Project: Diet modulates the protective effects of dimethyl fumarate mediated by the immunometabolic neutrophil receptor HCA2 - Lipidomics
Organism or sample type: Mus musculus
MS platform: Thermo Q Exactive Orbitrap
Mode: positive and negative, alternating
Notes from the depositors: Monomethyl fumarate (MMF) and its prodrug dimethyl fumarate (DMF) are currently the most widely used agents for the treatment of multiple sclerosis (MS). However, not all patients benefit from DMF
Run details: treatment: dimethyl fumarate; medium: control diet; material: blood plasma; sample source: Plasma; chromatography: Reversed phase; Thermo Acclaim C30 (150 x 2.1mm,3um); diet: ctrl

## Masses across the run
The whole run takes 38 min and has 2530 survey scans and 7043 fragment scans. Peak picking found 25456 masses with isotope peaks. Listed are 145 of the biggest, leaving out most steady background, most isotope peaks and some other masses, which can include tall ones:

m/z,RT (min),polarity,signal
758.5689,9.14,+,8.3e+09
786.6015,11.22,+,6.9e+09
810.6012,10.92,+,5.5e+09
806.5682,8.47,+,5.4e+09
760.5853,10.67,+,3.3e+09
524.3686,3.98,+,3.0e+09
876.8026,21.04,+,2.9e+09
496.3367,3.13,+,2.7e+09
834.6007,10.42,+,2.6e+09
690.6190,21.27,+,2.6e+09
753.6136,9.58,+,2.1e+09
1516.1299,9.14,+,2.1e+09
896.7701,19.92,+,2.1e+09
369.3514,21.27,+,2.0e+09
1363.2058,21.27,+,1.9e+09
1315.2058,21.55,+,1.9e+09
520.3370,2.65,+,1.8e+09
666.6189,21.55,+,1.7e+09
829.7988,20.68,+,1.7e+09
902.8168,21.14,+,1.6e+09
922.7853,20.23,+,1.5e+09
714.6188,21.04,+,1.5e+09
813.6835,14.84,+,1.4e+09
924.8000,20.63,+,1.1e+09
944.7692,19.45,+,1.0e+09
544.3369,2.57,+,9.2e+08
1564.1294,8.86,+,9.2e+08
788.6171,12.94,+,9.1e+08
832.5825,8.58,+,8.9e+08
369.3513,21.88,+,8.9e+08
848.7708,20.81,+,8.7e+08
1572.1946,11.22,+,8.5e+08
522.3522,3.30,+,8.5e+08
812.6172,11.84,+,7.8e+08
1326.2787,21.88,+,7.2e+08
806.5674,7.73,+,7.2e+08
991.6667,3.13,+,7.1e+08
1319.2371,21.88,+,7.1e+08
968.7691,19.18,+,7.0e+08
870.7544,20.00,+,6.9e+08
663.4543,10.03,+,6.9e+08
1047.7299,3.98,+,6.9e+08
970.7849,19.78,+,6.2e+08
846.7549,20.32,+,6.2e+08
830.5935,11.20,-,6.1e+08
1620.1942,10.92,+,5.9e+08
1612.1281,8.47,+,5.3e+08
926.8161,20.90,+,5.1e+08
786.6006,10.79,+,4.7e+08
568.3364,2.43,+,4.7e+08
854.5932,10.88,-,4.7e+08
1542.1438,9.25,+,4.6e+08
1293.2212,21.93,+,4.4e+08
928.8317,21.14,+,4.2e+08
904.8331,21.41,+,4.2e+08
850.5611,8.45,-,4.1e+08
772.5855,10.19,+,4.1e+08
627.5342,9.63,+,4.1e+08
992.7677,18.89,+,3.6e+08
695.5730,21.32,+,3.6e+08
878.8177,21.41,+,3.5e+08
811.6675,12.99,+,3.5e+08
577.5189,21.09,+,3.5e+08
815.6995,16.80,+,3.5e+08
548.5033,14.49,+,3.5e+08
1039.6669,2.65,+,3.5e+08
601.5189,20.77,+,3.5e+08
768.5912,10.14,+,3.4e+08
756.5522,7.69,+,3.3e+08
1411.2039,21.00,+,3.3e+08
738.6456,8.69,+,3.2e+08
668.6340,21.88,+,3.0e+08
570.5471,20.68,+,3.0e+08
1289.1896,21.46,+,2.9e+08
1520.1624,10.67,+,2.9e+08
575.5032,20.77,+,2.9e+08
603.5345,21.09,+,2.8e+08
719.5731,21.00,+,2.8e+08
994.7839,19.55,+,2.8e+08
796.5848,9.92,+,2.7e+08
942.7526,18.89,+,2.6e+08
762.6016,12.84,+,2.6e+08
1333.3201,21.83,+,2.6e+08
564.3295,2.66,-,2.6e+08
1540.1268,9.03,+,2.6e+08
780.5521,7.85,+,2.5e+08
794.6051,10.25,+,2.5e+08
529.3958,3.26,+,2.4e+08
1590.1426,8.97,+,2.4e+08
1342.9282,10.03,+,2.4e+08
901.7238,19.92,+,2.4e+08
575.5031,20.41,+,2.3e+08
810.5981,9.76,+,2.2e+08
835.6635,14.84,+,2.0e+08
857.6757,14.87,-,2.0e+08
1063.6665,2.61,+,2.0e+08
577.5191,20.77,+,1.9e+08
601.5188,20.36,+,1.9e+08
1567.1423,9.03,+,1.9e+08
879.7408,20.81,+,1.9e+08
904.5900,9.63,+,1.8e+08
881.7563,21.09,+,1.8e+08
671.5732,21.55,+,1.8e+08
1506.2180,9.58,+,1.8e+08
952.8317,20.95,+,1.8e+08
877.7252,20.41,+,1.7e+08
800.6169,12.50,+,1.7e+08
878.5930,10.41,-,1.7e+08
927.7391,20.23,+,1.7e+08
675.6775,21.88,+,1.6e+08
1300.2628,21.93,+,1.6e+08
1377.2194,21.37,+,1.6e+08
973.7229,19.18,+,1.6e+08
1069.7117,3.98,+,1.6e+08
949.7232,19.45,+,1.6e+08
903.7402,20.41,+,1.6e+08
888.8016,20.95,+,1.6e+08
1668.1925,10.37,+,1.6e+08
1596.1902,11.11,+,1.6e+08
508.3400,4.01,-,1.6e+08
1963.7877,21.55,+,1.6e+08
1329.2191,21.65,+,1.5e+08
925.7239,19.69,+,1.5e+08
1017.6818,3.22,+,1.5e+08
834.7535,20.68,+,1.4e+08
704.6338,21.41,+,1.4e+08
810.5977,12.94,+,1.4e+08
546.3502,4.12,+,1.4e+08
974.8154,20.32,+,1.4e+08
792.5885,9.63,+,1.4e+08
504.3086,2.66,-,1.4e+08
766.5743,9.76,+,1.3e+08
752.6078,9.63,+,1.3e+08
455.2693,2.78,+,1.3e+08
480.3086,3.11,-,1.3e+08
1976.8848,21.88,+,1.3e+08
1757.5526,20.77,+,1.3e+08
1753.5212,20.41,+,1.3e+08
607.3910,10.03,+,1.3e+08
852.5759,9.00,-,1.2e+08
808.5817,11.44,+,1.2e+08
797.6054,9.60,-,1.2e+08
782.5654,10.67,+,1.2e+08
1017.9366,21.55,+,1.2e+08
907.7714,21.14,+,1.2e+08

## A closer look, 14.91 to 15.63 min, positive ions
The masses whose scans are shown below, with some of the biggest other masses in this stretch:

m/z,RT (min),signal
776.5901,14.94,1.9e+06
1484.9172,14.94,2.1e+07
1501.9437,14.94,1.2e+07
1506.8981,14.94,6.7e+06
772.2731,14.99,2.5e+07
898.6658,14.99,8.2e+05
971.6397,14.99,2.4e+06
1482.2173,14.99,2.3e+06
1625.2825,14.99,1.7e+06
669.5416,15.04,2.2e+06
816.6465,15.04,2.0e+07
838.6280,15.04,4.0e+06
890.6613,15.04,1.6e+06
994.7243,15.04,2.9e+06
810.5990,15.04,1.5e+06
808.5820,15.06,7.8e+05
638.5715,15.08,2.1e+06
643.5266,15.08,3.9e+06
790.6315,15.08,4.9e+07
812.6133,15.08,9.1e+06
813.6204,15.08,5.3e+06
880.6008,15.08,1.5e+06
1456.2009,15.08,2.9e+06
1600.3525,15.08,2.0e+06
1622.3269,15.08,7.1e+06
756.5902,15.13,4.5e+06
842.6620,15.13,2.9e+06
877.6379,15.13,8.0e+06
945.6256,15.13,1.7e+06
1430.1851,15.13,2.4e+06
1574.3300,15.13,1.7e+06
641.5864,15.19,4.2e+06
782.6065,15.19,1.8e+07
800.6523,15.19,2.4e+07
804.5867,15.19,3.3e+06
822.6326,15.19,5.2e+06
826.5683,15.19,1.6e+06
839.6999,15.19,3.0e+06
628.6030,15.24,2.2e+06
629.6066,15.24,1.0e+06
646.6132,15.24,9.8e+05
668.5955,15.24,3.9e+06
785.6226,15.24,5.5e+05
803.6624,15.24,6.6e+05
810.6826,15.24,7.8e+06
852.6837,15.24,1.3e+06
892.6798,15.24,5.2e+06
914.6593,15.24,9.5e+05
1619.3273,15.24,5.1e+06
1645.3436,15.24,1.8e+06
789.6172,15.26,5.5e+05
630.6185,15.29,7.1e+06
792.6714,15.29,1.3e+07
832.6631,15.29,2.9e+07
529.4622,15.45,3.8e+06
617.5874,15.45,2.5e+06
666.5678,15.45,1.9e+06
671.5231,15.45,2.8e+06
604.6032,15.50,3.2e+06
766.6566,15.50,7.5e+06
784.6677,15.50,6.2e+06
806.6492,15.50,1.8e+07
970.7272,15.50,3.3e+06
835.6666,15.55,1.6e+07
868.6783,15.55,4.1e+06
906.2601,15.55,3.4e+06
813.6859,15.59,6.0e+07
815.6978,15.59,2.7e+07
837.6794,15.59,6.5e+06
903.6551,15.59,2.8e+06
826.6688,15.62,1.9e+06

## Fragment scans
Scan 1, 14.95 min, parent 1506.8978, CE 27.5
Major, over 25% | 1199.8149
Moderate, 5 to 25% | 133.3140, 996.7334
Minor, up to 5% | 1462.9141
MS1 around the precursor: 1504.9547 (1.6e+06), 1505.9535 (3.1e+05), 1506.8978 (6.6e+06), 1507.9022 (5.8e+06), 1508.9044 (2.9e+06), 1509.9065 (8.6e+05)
Tentatively CCCCCCCCCCCCCC=CC(O)C(COC1OC(CO)C(OC2OC(CO)C(OC3OC(CO)C(O)C(O)C3NC(C)=O)C(OC3(C(=O)O)CC(O)C(NC(=O)CO)C(C(O)C(O)CO)O3)C2O)C(O)C1O)NC(=O)CCCCCCCCCCCCCCCCCCCCCCC or a related isomer (C73H133N3O27, [M+Na]+). (p = 0.51).
Chance of each structure for C73H133N3O27 [M+Na]+: CCCCCCCCCCCCCC=CC(O)C(COC1OC(CO)C(OC2OC(CO)C(OC3OC(CO)C(O)C(O)C3NC(C)=O)C(OC3(C(=O)O)CC(O)C(NC(=O)CO)C(C(O)C(O)CO)O3)C2O)C(O)C1O)NC(=O)CCCCCCCCCCCCCCCCCCCCCCC 0.21; not listed 0.79
Assigned peaks: 1462.9141 = C72H133N3NaO25+ (CO2 lost)

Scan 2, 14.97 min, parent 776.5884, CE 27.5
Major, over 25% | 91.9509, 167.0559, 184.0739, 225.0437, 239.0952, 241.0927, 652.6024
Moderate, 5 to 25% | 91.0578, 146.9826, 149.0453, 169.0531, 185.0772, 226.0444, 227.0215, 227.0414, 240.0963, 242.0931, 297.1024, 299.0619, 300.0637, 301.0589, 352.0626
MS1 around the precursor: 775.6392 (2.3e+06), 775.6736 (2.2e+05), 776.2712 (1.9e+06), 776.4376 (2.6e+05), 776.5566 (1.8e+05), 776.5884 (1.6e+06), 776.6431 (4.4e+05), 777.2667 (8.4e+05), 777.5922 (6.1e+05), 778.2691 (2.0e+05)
Ion formula probably C44H84NNaO6P+. Another ion of the same compound would help confirm this. The spectrum may be mixed.

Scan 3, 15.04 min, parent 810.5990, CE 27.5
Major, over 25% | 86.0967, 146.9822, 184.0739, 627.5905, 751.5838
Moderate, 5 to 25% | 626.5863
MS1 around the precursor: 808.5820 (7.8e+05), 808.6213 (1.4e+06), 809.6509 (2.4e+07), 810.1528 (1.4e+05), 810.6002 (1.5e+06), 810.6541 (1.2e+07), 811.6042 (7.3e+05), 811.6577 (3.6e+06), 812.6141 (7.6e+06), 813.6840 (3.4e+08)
[M+Na]+ of PC 36:1, C44H86NO8P. Another ion of the same compound would help confirm this. (p = 0.91).
Assigned peaks: 146.9822 = C2H5NaO4P+; 86.0967 = C5H12N+

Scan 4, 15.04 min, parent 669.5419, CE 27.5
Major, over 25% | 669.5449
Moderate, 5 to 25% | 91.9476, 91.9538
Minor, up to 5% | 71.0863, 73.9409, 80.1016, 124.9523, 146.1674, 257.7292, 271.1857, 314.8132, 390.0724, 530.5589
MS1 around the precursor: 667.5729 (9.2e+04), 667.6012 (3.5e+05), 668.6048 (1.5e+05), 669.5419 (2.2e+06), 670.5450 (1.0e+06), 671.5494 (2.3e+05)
Reads as inorganic or metal-containing ion. (p = 0.65)

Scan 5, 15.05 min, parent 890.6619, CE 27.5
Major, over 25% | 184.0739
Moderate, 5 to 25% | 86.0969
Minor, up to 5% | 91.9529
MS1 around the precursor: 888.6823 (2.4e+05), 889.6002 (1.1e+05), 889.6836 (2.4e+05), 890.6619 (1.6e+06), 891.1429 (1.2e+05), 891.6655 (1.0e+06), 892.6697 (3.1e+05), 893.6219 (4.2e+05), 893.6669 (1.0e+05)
Level 3: PC 44:6 | C52H92NO8P | [M+H]+. Sum composition; the individual chains are not resolved.
Assigned peaks: 184.0739 = C5H15NO4P+; 86.0969 = C5H12N+

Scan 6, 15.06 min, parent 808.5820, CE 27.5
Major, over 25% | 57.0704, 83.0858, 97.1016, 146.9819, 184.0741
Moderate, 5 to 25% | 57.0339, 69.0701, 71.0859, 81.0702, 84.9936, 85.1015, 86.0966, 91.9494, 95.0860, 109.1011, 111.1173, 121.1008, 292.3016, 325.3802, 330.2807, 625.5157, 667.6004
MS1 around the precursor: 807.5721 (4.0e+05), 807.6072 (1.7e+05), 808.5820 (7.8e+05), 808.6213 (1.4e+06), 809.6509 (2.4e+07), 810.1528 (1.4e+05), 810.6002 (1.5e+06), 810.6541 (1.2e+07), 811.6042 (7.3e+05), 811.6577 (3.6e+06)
Ion formula C44H84NNaO8P+; adduct and structure open. Another ion of the same compound would help confirm this. (p = 0.98).
Assigned peaks: 667.6004 = C43H80NaO3+; 330.2807 = C22H36NO+; 292.3016 = C20H38N+; 146.9819 = C2H5NaO4P+; 121.1008 = C9H13+; 111.1173 = C8H15+; 109.1011 = C8H13+; 97.1016 = C7H13+; 95.0860 = C7H11+; 86.0966 = C5H12N+; 85.1015 = C6H13+; 83.0858 = C6H11+; 81.0702 = C6H9+; 71.0859 = C5H11+; 69.0701 = C5H9+; 57.0704 = C4H9+; 57.0339 = C3H5O+

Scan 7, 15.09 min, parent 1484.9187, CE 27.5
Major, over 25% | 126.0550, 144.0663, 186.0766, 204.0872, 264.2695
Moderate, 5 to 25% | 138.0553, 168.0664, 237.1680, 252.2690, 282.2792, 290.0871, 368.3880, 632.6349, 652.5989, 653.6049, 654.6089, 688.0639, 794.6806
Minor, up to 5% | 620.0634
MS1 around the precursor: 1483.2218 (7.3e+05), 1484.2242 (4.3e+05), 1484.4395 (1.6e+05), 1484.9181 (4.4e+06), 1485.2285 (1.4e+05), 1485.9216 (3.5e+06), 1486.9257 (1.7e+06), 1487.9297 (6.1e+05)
Comes out with scan 1, and the two masses fit one molecule, C73H133N3O27, as [M+Na]+ there and [M+H]+ here. Tentatively CCCCCCCCCCCCCC=CC(O)C(COC1OC(CO)C(OC2OC(CO)C(OC3OC(CO)C(O)C(O)C3NC(C)=O)C(OC3(C(=O)O)CC(O)C(NC(=O)CO)C(C(O)C(O)CO)O3)C2O)C(O)C1O)NC(=O)CCCCCCCCCCCCCCCCCCCCCCC or a related isomer (C73H133N3O27, [M+H]+). (p = 0.55). Class: Sphingolipids.
Assigned peaks: 368.3880 = C24H50NO+; 290.0871 = C11H16NO8+; 282.2792 = C18H36NO+; 264.2695 = C18H34N+; 252.2690 = C17H34N+; 204.0872 = C8H14NO5+; 186.0766 = C8H12NO4+; 168.0664 = C8H10NO3+; 144.0663 = C6H10NO3+; 138.0553 = C7H8NO2+; 126.0550 = C6H8NO2+

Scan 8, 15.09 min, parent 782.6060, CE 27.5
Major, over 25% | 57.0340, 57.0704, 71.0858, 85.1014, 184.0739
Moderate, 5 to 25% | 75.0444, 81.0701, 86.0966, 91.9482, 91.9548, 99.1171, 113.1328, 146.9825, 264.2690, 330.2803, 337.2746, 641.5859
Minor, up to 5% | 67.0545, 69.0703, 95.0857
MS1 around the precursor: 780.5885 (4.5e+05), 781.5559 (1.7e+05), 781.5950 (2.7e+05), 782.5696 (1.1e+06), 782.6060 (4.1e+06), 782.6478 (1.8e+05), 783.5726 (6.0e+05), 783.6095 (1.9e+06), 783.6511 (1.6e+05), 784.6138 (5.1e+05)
Precursor loses C2H8NO4P to 641.5859. By mass alone: 113.1328 C8H17+, 99.1171 C7H15+, 86.0966 C5H12N+, 85.1014 C6H13+, 81.0701 C6H9+, 75.0444 C3H7O2+, 71.0858 C5H11+, 57.0704 C4H9+, 57.0340 C3H5O+.

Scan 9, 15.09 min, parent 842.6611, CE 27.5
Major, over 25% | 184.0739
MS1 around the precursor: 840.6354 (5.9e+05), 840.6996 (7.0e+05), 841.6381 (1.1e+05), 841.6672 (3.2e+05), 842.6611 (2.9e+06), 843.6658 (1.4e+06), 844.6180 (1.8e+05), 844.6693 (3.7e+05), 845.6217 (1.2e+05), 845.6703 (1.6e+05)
Fragments are those of a phosphatidylcholine. Mass fits PC 40:2, C48H92NO8P, as [M+H]+.
Assigned peaks: 184.0739 = C5H15NO4P+

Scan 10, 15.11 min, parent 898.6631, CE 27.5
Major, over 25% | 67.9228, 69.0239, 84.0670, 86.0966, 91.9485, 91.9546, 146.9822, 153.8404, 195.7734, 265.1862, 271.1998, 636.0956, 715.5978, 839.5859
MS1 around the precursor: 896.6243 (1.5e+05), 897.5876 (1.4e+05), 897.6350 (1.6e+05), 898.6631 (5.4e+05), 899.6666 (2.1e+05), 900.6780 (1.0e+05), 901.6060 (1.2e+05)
Ion formula probably C52H94NNaO7P+. This scan alone may not settle the call. Much of the strong signal is not assigned to this ion.

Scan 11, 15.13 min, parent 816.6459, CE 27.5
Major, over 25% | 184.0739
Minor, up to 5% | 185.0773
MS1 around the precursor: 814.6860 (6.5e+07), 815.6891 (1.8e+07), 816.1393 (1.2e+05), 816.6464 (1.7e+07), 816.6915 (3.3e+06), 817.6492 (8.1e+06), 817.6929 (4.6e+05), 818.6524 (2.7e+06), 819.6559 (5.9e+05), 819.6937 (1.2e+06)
Fragments are those of a phosphatidylcholine. Mass fits PC 38:1, C46H90NO8P, as [M+H]+.
Assigned peaks: 184.0739 = C5H15NO4P+

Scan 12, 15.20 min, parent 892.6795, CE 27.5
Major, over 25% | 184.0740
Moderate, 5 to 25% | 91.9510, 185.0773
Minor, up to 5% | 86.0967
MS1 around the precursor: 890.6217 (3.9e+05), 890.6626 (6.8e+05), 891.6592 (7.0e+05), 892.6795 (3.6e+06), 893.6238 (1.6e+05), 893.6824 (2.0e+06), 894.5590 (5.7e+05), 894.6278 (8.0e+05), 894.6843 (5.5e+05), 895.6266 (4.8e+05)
Fragments are those of a phosphatidylcholine. Mass fits PC 44:5, C52H94NO8P, as [M+H]+.
Assigned peaks: 184.0740 = C5H15NO4P+; 86.0967 = C5H12N+

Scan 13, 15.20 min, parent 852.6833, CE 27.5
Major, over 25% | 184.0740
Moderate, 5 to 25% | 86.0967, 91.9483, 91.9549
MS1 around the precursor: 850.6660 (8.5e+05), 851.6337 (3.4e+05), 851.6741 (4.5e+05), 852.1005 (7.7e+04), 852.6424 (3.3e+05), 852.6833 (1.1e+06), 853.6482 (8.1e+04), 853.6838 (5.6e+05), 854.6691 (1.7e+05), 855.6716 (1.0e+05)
ether phosphatidylcholine; PC O-42:4; C50H94NO7P; [M+H]+. Only the total of carbons and double bonds is known.
Assigned peaks: 184.0740 = C5H15NO4P+; 86.0967 = C5H12N+

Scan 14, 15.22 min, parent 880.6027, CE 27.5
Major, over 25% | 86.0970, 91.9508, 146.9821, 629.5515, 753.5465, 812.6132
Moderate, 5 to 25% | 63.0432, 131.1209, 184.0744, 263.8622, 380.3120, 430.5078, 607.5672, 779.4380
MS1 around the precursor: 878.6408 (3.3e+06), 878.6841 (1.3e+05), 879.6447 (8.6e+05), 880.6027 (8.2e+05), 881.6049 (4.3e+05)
By mass alone: 86.0970 C5H12N+, 63.0432 C2H7O2+.

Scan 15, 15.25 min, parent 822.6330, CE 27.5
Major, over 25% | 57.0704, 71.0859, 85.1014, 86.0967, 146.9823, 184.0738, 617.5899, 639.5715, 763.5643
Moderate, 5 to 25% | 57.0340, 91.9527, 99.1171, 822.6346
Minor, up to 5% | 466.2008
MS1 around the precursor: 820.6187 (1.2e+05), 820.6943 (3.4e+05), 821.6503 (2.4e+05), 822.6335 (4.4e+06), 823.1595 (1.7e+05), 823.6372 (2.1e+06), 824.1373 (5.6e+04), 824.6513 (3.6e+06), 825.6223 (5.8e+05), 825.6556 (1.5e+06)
Tentatively the lipid PC O-38:2 (C46H90NO7P, [M+Na]+). (p = 0.66).
Assigned peaks: 822.6346 = C46H90NNaO7P+ precursor; 763.5643 = C43H81NaO7P+ (C3H9N lost); 146.9823 = C2H5NaO4P+; 99.1171 = C7H15+; 86.0967 = C5H12N+; 85.1014 = C6H13+; 71.0859 = C5H11+; 57.0704 = C4H9+; 57.0340 = C3H5O+

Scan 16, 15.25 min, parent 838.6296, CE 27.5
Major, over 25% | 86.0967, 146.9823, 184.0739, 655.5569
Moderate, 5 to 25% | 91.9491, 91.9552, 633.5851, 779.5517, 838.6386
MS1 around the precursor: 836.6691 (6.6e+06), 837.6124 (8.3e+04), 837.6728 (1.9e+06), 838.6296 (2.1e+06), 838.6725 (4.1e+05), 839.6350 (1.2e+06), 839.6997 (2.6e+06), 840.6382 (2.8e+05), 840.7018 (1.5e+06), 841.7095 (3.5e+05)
Appears at about the same time as scan 11, and together they fit one molecule, C46H90NO8P, as [M+H]+ there and [M+Na]+ here. [M+Na]+ of PC 38:1, C46H90NO8P. Another ion of the same compound would help confirm this. (p = 0.92).
Assigned peaks: 838.6386 = C46H90NNaO8P+ precursor; 146.9823 = C2H5NaO4P+; 86.0967 = C5H12N+

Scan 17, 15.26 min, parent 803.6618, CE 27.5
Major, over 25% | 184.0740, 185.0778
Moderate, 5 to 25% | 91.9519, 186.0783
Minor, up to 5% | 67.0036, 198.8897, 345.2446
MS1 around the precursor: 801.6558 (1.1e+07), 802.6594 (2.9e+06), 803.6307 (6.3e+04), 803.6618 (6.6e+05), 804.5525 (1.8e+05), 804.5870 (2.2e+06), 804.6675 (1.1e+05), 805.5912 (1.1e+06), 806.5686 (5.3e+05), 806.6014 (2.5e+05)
Ion formula probably C45H92N2O7P+. (p = 0.72).
Assigned peaks: 184.0740 = C5H15NO4P+

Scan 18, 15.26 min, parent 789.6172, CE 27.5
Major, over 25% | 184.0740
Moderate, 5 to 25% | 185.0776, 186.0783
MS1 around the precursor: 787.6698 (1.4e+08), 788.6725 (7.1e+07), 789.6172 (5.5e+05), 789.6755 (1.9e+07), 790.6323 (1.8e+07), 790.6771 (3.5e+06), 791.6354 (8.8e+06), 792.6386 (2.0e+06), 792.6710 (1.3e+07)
Probably PC 36:1, C44H86NO8P, as [M+H]+. What was isolated is the M+1 isotope of that ion. (p = 0.84) The spectrum may be mixed.

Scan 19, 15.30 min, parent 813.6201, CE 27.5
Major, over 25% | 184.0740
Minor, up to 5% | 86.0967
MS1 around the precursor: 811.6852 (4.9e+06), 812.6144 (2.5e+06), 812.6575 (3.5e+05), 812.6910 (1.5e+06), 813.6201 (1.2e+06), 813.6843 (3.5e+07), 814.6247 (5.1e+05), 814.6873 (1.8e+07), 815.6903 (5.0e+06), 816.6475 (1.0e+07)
Probably PC 38:3, C46H86NO8P, as [M+H]+. What was isolated is the M+1 isotope of that ion. (p = 0.83) The spectrum may be mixed.

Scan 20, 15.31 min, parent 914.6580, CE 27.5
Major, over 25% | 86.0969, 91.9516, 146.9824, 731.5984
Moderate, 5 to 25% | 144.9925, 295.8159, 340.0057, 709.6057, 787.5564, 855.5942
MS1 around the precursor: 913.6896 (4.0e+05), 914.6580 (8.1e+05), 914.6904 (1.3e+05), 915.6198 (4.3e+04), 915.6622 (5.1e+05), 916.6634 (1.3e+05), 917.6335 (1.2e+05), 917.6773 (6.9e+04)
Comes out with scan 12, and the two masses fit one molecule, C52H94NO8P, as [M+H]+ there and [M+Na]+ here. Tentatively the lipid PC 44:5 (C52H94NO8P, [M+Na]+). Another ion of the same compound would help confirm this. (p = 0.62).
Assigned peaks: 855.5942 = C49H85NaO8P+ (C3H9N lost); 787.5564 = C44H79NNaO7P+•; 146.9824 = C2H5NaO4P+; 144.9925 = C4H4NO3P+•; 86.0969 = C5H12N+

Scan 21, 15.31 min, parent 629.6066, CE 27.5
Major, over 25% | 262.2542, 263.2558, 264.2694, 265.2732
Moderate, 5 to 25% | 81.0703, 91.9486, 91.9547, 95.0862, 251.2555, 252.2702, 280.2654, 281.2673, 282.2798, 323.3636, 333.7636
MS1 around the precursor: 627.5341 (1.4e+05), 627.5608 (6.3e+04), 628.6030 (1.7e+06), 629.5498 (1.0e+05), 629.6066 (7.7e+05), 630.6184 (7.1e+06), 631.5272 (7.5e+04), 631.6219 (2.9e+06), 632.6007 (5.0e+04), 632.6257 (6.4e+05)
Probably Cer 42:3;O2, C42H79NO3, as [M+H-H2O]+. What was isolated is the M+1 isotope of that ion. (p = 0.85)

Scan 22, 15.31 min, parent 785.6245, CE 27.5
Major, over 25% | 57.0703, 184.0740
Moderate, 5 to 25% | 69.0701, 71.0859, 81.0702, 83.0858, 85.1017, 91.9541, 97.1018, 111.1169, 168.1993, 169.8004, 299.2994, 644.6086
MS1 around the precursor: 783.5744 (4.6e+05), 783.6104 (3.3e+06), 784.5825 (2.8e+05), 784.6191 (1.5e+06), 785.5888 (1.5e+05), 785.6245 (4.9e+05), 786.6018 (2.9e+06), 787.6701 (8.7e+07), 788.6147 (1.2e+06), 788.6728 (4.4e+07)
Precursor loses C2H8NO4P to 644.6086. By mass alone: 111.1169 C8H15+, 97.1018 C7H13+, 85.1017 C6H13+, 83.0858 C6H11+, 81.0702 C6H9+, 71.0859 C5H11+, 69.0701 C5H9+, 57.0703 C4H9+.

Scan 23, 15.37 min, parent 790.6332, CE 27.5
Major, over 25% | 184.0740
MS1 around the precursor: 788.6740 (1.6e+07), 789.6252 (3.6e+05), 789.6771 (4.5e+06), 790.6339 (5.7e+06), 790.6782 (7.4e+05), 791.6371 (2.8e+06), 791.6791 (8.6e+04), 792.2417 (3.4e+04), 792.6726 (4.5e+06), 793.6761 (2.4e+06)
Lipid: PC 36:0 (C44H88NO8P, [M+H]+).
Assigned peaks: 184.0740 = C5H15NO4P+

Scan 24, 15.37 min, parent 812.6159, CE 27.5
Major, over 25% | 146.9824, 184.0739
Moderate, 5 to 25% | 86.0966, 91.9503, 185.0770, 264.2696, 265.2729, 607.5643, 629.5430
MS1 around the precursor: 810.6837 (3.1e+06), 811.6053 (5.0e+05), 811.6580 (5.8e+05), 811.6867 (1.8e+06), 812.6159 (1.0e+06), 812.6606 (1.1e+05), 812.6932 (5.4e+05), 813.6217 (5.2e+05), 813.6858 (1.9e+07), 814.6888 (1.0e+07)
Comes out with scan 23, and together they fit one molecule, C44H88NO8P, as [M+H]+ there and [M+Na]+ here. From this scan alone: C46H87NO8P+; most likely C46H86NO8P as [M+H]+. No structure assigned. This scan alone may not settle the call. (p = 0.92).
Assigned peaks: 264.2696 = C18H34N+; 184.0739 = C5H15NO4P+; 86.0966 = C5H12N+

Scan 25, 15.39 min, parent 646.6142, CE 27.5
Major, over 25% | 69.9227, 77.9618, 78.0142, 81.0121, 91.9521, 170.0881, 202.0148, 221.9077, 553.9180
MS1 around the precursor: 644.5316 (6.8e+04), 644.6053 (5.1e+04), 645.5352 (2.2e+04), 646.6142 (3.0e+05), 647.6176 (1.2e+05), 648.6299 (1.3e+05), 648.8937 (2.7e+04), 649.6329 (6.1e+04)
Ion formula C42H80NO3+; adduct and structure open. Another ion of the same compound would help confirm this. Much of the strong signal is not assigned to this ion.

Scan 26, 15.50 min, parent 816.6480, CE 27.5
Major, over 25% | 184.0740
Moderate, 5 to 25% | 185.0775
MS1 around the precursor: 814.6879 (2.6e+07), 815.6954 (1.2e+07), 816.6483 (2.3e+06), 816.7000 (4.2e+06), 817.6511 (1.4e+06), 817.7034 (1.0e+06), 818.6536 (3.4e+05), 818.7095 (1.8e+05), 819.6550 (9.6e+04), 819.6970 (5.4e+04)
C46H91NO8P+; most likely C46H90NO8P as [M+H]+. No structure assigned. (p = 1.00). Class: Glycerophospholipids.
Assigned peaks: 184.0740 = C5H15NO4P+

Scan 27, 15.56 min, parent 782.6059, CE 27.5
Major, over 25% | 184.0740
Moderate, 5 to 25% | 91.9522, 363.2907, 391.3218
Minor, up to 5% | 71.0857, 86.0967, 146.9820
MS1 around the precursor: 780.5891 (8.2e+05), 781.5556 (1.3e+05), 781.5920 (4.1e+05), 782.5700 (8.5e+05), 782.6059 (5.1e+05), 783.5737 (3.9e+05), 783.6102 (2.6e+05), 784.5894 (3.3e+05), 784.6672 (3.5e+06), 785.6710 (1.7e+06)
Ion formula probably C45H85NO7P+. (p = 0.57) The spectrum may be mixed.
Assigned peaks: 391.3218 = C25H43O3+; 363.2907 = C23H39O3+; 184.0740 = C5H15NO4P+; 86.0967 = C5H12N+; 71.0857 = C5H11+

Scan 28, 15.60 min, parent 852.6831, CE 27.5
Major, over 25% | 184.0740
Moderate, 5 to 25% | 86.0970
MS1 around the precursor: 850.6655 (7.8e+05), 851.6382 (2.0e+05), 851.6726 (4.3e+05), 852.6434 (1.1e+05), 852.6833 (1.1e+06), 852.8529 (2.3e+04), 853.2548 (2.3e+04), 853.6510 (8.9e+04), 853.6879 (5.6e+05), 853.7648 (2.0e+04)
ether phosphatidylcholine; PC O-42:4; C50H94NO7P; [M+H]+.
Assigned peaks: 184.0740 = C5H15NO4P+; 86.0970 = C5H12N+

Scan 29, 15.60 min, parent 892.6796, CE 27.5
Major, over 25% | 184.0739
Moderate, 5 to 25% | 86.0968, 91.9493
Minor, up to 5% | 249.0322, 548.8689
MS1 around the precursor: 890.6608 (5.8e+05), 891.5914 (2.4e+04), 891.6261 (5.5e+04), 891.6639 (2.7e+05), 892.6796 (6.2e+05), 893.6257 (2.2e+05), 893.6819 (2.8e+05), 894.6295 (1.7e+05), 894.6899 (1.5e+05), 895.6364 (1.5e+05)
Fragments are those of a phosphatidylcholine. Mass fits PC 44:5, C52H94NO8P, as [M+H]+.
Assigned peaks: 249.0322 = C12H10O4P+; 184.0739 = C5H15NO4P+; 86.0968 = C5H12N+

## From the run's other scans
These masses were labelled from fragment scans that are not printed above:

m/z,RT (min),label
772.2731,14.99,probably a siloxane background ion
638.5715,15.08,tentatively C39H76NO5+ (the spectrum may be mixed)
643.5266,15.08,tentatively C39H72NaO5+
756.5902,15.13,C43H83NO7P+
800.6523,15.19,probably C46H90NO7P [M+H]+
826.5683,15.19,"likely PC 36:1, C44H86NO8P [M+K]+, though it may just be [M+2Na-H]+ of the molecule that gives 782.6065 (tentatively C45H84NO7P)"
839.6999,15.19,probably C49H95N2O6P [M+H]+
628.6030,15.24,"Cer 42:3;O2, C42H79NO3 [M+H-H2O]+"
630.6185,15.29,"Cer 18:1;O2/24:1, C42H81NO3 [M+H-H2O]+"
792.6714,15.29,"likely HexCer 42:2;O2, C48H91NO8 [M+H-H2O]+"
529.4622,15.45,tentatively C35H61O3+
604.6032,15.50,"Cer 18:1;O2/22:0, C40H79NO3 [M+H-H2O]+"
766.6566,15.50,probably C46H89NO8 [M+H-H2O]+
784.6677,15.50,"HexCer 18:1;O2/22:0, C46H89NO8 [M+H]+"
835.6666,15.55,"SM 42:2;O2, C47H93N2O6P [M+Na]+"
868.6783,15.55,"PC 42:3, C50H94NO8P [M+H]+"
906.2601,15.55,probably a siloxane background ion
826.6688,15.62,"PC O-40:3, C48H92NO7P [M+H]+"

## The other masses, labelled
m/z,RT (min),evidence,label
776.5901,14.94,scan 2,tentatively C44H84NNaO6P+ (the spectrum may be mixed)
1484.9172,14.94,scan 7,"tentatively CCCCCCCCCCCCCC=CC(O)C(COC1OC(CO)C(OC2OC(CO)C(OC3OC(CO)C(O)C(O)C3NC(C)=O)C(OC3(C(=O)O)CC(O)C(NC(=O)CO)C(C(O)C(O)CO)O3)C2O)C(O)C1O)NC(=O)CCCCCCCCCCCCCCCCCCCCCCC or an isomer, C73H133N3O27 [M+H]+"
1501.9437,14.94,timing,probably [M+NH4]+ of the molecule that gives 1484.9172 (C73H133N3O27)
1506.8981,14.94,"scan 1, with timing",probably [M+Na]+ of the molecule that gives 1484.9172 (C73H133N3O27)
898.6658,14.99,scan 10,tentatively C52H94NNaO7P+ (the spectrum may be mixed)
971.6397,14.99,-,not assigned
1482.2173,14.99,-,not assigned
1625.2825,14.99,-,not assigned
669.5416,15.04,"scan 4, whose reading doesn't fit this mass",not assigned
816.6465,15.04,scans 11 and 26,"PC 38:1, C46H90NO8P [M+H]+"
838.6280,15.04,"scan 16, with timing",probably [M+Na]+ of the molecule that gives 816.6465 (PC 38:1)
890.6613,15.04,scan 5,"PC 44:6, C52H92NO8P [M+H]+"
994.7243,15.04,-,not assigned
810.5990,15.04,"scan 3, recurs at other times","likely PC 36:1, C44H86NO8P [M+Na]+ (perhaps background, or a peak's tail)"
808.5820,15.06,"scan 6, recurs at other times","probably C44H84NNaO8P+ (perhaps background, or a peak's tail)"
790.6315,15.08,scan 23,"PC 36:0, C44H88NO8P [M+H]+"
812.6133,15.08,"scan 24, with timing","probably C46H86NO8P [M+H]+, though it may just be [M+Na]+ of the molecule that gives 790.6315 (PC 36:0)"
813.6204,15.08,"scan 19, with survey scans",probably an isotope peak of 812.6133
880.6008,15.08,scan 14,not assigned
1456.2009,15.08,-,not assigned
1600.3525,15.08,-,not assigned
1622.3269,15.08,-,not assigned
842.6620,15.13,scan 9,"PC 40:2, C48H92NO8P [M+H]+"
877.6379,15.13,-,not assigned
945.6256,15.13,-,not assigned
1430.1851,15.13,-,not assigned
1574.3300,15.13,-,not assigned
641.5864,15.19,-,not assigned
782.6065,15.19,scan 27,"tentatively C45H85NO7P+ (the spectrum may be mixed), which with 804.5867 fits [M+H]+ of C45H84NO7P"
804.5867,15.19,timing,probably [M+Na]+ of the molecule that gives 782.6065 (tentatively C45H84NO7P)
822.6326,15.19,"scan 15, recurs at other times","tentatively PC O-38:2, C46H90NO7P [M+Na]+ (perhaps background, or a peak's tail)"
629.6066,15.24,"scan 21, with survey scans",probably an isotope peak of 628.6030
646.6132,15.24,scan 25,probably C42H80NO3+ (the spectrum may be mixed)
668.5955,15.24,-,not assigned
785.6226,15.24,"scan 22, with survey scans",probably an isotope peak of 782.6065
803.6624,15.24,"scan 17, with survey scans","probably an isotope peak of 800.6523, and not the ion that its scan alone suggests"
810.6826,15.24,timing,probably [M+H]+ of the molecule that gives 792.6714 (likely HexCer 42:2;O2)
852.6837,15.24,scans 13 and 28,"PC O-42:4, C50H94NO7P [M+H]+"
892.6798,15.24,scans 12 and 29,"PC 44:5, C52H94NO8P [M+H]+"
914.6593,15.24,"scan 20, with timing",probably [M+Na]+ of the molecule that gives 892.6798 (PC 44:5)
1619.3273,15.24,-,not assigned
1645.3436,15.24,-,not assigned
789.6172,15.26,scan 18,perhaps an isotope peak of C44H87NO8P+
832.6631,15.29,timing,probably [M+Na]+ of the molecule that gives 792.6714 (likely HexCer 42:2;O2)
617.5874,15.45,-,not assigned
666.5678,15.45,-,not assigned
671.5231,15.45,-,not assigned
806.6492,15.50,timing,probably [M+Na]+ of the molecule that gives 784.6677 (HexCer 18:1;O2/22:0)
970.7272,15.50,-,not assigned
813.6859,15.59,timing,probably [M+H]+ of the molecule that gives 835.6666 (SM 42:2;O2)
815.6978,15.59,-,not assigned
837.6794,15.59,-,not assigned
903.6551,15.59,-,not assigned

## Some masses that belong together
- At 14.94 min, 3 masses probably come from one molecule, tentatively CCCCCCCCCCCCCC=CC(O)C(COC1OC(CO)C(OC2OC(CO)C(OC3OC(CO)C(O)C(O)C3NC(C)=O)C(OC3(C(=O)O)CC(O)C(NC(=O)CO)C(C(O)C(O)CO)O3)C2O)C(O)C1O)NC(=O)CCCCCCCCCCCCCCCCCCCCCCC or an isomer (C73H133N3O27): 1484.9172 [M+H]+, 1506.8981 [M+Na]+ and 1501.9437 [M+NH4]+.
- At 15.04 min, 2 masses probably come from one molecule, PC 38:1 (C46H90NO8P): 816.6465 [M+H]+ and 838.6280 [M+Na]+.
- At 15.19 min, 2 masses probably come from one molecule, C45H84NO7P: 782.6065 [M+H]+ and 804.5867 [M+Na]+.
- At 15.24 min, 2 masses probably come from one molecule, PC 44:5 (C52H94NO8P): 892.6798 [M+H]+ and 914.6593 [M+Na]+.
- At 15.29 min, 3 masses probably come from one molecule, likely HexCer 42:2;O2 (C48H91NO8): 792.6714 [M+H-H2O]+, 810.6826 [M+H]+ and 832.6631 [M+Na]+.
- At 15.50 min, 2 masses probably come from one molecule, HexCer 18:1;O2/22:0 (C46H89NO8): 784.6677 [M+H]+ and 806.6492 [M+Na]+.
- At 15.55 min, 2 masses probably come from one molecule, SM 42:2;O2 (C47H93N2O6P): 835.6666 [M+Na]+ and 813.6859 [M+H]+.